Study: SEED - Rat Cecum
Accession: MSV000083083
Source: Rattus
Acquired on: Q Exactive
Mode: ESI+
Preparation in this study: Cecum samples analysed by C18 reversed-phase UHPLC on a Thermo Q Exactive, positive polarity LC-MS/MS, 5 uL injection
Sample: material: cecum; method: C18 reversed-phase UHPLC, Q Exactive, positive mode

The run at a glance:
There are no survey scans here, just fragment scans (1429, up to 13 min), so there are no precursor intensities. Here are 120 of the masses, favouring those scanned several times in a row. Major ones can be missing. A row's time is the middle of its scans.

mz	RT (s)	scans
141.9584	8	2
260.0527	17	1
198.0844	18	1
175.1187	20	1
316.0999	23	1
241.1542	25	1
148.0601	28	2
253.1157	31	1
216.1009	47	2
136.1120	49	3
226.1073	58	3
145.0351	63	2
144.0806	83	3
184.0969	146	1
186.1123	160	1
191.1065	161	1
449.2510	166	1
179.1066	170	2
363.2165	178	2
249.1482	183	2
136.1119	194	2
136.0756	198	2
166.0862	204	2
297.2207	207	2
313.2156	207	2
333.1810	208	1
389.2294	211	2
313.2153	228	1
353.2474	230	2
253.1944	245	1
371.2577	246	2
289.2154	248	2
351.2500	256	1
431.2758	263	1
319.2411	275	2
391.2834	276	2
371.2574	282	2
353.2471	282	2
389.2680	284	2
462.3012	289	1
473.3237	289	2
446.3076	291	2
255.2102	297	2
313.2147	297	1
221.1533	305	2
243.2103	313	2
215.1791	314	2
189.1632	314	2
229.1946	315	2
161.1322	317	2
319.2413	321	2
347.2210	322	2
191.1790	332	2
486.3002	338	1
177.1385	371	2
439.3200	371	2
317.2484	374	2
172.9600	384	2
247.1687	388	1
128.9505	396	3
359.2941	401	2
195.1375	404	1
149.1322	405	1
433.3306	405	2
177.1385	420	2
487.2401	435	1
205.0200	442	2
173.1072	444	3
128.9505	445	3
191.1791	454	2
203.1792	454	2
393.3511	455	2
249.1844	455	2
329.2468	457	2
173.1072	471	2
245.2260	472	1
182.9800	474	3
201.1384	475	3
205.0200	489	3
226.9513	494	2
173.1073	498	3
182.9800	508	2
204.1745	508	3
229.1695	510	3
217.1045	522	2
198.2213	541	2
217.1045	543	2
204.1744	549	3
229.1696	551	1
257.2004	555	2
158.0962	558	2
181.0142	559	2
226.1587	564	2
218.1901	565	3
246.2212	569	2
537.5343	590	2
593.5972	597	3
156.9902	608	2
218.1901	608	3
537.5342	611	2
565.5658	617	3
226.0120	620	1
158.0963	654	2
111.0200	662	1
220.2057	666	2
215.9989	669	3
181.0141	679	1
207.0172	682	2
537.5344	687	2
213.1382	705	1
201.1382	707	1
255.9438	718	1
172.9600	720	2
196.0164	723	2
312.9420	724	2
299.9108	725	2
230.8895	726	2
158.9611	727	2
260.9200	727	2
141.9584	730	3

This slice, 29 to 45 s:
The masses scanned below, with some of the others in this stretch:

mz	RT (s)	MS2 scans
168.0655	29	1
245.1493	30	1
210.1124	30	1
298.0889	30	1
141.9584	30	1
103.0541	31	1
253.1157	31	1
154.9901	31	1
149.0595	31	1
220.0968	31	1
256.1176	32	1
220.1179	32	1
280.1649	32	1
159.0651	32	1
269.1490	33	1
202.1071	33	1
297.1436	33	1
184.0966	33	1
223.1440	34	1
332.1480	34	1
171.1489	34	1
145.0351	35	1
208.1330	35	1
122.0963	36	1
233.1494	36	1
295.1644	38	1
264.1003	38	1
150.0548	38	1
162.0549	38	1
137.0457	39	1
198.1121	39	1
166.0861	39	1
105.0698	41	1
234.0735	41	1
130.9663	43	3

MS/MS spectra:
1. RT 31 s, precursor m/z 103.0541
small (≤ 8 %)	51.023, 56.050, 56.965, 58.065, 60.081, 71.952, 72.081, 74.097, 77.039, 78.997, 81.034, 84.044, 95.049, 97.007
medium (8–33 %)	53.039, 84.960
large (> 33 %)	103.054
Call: Composition C8H7+; not identified further. A better scan would help confirm this.

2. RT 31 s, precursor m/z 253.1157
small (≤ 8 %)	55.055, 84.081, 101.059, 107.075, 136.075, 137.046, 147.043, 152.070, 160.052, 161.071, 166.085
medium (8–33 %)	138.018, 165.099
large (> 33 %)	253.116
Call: Likely N,N'-Diacetyl-lysine, CC(=O)NCCCCC(NC(C)=O)C(=O)O (C10H18N2O4, [M+Na]+). Estimated probability 0.73. Likely class: Carboxylic acids and derivatives.
Structure candidates for C10H18N2O4 [M+Na]+, most likely first:
N,N'-Diacetyl-lysine, CC(=O)NCCCCC(NC(C)=O)C(=O)O 0.73
not listed 0.27
Annotated peaks:
55.055 C4H7+
84.081 C5H10N+
101.059 C5H9O2+
136.075 C8H10NO+
137.046 C7H7NO2+•
138.018 C6H4NO3+
152.070 C8H10NO2+
161.071 C9H9N2O+
165.099 C7H14N2NaO+
253.116 C10H18N2NaO4+ precursor

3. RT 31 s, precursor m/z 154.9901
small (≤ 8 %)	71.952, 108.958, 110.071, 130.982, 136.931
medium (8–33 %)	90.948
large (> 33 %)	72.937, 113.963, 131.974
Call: Reads as inorganic or metal-containing ion. Estimated probability 0.80.

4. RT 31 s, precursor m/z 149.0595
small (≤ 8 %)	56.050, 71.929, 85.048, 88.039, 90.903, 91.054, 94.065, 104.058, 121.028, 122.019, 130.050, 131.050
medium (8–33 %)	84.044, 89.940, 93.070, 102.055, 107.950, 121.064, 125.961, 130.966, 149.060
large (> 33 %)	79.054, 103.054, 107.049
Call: Likely formula C9H8O2 ([M+H]+, ion C9H9O2+). Estimated probability 0.87.
Annotated peaks:
79.054 C6H7+
91.054 C7H7+
93.070 C7H9+
103.054 C8H7+
107.049 C7H7O+
121.064 C8H9O+
131.050 C9H7O+
149.060 C9H9O2+ precursor

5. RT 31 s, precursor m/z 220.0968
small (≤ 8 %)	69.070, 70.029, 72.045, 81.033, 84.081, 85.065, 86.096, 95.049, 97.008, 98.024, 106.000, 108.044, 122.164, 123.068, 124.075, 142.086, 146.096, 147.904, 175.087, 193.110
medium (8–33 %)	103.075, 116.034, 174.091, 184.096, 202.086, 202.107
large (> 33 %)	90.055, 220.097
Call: Best ion formula, uncertain: C12H14NO3+. Estimated probability 0.71.
Annotated peaks:
72.045 C3H6NO+
85.065 C5H9O+
90.055 C3H8NO2+
98.024 C4H4NO2+
108.044 C6H6NO+
116.034 C4H6NO3+
124.075 C7H10NO+
174.091 C11H12NO+
202.086 C12H12NO2+
220.097 C12H14NO3+ precursor

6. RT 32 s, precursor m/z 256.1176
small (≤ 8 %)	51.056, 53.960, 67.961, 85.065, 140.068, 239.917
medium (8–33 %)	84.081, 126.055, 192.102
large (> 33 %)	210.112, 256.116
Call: Likely formula C12H17NO5 ([M+H]+, ion C12H18NO5+). Estimated probability 0.95. Likely class: Carboxylic acids and derivatives.
Annotated peaks:
84.081 C5H10N+
85.065 C5H9O+
126.055 C6H8NO2+
192.102 C11H14NO2+
210.112 C11H16NO3+
256.116 C12H18NO5+ precursor

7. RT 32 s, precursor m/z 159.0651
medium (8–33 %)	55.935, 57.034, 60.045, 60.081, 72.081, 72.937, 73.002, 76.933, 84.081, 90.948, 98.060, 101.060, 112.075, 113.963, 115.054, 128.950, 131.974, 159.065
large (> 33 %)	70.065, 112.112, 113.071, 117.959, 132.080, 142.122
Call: Small ions: 113.071 C5H9N2O+, 101.060 C5H9O2+, 98.060 C5H8NO+, 57.034 C3H5O+.

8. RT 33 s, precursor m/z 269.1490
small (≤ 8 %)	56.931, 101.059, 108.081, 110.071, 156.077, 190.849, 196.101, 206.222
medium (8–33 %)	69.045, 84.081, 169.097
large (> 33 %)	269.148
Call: Best ion formula, uncertain: C13H21N2O4+. This ion alone may not settle the call. Estimated probability 0.86.
Annotated peaks:
69.045 C3H5N2+
84.081 C5H10N+
101.059 C5H9O2+
108.081 C7H10N+
169.097 C8H13N2O2+
269.148 C13H21N2O4+ precursor

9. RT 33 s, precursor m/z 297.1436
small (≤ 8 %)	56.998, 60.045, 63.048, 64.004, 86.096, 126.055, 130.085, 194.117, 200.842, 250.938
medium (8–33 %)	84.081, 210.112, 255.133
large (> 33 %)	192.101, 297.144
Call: Likely formula C14H20N2O5 ([M+H]+, ion C14H21N2O5+). Estimated probability 0.96.
Structure candidates for C14H20N2O5 [M+H]+, most likely first:
CC(=O)NC(CCCCn1cc(O)c(=O)cc1C)C(=O)O (in silico) 0.07
CC(=O)NC(CCCCn1ccc(=O)c(O)c1C)C(=O)O (in silico) 0.05
CC(=O)NC(CCCCNCC(=O)c1ccco1)C(=O)O (in silico) 0.04
not listed 0.84
Annotated peaks:
84.081 C5H10N+
126.055 C6H8NO2+
192.101 C11H14NO2+
194.117 C11H16NO2+
210.112 C11H16NO3+
255.133 C12H19N2O4+
297.144 C14H21N2O5+ precursor

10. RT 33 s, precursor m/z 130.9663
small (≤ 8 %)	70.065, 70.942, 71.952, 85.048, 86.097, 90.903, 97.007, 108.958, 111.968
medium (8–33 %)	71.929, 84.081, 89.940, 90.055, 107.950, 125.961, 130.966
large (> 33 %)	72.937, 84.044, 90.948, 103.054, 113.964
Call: Likely iron adduct ion: FeC2H5NO2+. Estimated probability 0.97.

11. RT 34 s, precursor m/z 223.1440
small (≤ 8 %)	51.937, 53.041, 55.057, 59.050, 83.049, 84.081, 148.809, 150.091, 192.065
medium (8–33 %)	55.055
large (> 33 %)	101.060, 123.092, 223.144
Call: Best ion formula, uncertain: C12H19N2O2+. Estimated probability 0.84.
Annotated peaks:
55.055 C4H7+
59.050 C3H7O+
83.049 C5H7O+
84.081 C5H10N+
101.060 C5H9O2+
123.092 C7H11N2+
150.091 C9H12NO+
223.144 C12H19N2O2+ precursor

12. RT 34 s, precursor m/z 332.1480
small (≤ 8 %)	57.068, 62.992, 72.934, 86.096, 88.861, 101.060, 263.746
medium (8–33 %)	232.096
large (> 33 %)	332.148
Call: Best ion formula, uncertain: C18H22NO5+. A better scan would help confirm this. Estimated probability 0.71.
Annotated peaks:
86.096 C5H12N+
101.060 C5H9O2+
232.096 C13H14NO3+
332.148 C18H22NO5+ precursor

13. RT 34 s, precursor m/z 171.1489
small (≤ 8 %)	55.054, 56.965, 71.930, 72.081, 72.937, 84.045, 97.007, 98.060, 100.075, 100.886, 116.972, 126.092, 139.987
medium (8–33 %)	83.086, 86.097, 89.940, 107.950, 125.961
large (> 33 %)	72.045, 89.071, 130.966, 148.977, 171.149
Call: Best ion formula, uncertain: C9H19N2O+. Some main peaks are unassigned, so the spectrum may be mixed.

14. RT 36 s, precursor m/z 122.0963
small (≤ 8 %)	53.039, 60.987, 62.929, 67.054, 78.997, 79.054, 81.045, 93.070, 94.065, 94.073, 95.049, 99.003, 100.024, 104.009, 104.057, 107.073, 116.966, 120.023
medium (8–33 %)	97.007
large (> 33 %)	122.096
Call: Likely formula C8H11N ([M+H]+, ion C8H12N+).

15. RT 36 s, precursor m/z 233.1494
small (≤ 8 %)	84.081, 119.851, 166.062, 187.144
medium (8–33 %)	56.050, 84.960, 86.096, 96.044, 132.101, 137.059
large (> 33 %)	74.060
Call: Likely formula C10H20N2O4 ([M+H]+, ion C10H21N2O4+). Estimated probability 0.96.
Annotated peaks:
56.050 C3H6N+
74.060 C3H8NO+
84.081 C5H10N+
86.096 C5H12N+
96.044 C5H6NO+
132.101 C6H14NO2+
137.059 C8H9O2+
187.144 C9H19N2O2+

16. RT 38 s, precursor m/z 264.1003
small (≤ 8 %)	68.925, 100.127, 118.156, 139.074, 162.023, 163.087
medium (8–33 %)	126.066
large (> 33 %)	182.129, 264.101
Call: Small ions: 126.066 C5H8N3O+. Ranked ion formulas (unconfirmed): C9H18N3O4S+ 0.42.

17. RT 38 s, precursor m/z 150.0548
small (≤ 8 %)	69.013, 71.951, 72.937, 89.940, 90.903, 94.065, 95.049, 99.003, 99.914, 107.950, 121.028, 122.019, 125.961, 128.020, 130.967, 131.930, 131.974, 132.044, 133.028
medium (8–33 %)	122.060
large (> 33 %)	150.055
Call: Composition C8H8NO2+; not identified further. Estimated probability 1.00.
Annotated peaks:
94.065 C6H8N+
95.049 C6H7O+
121.028 C7H5O2+
122.060 C7H8NO+
132.044 C8H6NO+
133.028 C8H5O2+
150.055 C8H8NO2+ precursor

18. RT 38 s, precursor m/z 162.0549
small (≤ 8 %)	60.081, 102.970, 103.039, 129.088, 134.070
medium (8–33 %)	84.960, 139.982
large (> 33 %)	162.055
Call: Composition C9H8NO2+; not identified further.

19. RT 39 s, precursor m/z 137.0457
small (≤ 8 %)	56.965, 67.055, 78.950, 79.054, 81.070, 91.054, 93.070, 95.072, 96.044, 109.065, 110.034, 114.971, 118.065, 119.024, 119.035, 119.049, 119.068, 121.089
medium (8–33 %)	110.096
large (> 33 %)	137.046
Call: Composition C5H5N4O+; not identified further. A better scan would help confirm this.

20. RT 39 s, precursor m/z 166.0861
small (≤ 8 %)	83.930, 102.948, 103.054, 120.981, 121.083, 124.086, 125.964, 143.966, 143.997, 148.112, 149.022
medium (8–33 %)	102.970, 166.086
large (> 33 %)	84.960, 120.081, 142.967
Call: Composition C9H12NO2+; not identified further. Some main peaks are unassigned, so the spectrum may be mixed.

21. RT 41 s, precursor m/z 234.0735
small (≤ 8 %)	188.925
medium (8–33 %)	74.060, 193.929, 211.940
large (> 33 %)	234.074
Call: Best ion formula, uncertain: C10H13NNaO4+. This ion alone may not settle the call.

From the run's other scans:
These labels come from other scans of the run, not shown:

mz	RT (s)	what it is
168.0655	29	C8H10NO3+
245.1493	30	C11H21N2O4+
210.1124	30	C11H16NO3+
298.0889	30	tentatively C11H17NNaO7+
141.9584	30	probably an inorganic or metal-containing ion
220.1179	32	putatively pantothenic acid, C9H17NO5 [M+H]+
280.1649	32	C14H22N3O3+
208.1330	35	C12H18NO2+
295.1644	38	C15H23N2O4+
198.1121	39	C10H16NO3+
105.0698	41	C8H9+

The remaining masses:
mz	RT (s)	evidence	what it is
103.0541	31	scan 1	probably C8H7+
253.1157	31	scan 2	likely N,N'-Diacetyl-lysine, C10H18N2O4 [M+Na]+
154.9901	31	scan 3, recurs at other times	probably an inorganic or metal-containing ion (perhaps background, or a peak's tail)
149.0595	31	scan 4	probably C9H8O2 [M+H]+
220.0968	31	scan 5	tentatively C12H14NO3+
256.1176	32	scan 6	probably C12H17NO5 [M+H]+
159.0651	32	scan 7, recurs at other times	unlabelled (perhaps background, or a peak's tail)
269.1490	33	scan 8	tentatively C13H21N2O4+
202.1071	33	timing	probably [M+H-H2O]+ of the molecule that gives 220.1179 (putatively pantothenic acid)
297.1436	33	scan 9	probably C14H20N2O5 [M+H]+
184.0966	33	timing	probably [M+H-2H2O]+ of the molecule that gives 220.1179 (putatively pantothenic acid)
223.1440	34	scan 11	tentatively C12H19N2O2+
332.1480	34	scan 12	tentatively C18H22NO5+
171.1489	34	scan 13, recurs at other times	tentatively C9H19N2O+ (the spectrum may be mixed) (perhaps background, or a peak's tail)
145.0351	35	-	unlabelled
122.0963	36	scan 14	probably C8H11N [M+H]+
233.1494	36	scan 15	probably C10H20N2O4 [M+H]+
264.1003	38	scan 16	unlabelled
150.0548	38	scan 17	C8H8NO2+
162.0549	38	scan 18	probably C9H8NO2+
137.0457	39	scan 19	probably C5H5N4O+
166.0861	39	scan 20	probably C9H12NO2+ (the spectrum may be mixed)
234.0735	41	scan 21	tentatively C10H13NNaO4+
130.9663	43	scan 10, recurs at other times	probably an iron adduct ion (perhaps background, or a peak's tail)

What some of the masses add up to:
- At 32 s, 3 masses probably come from one molecule, putatively pantothenic acid (C9H17NO5): 220.1179 [M+H]+, 202.1071 [M+H-H2O]+ and 184.0966 [M+H-2H2O]+.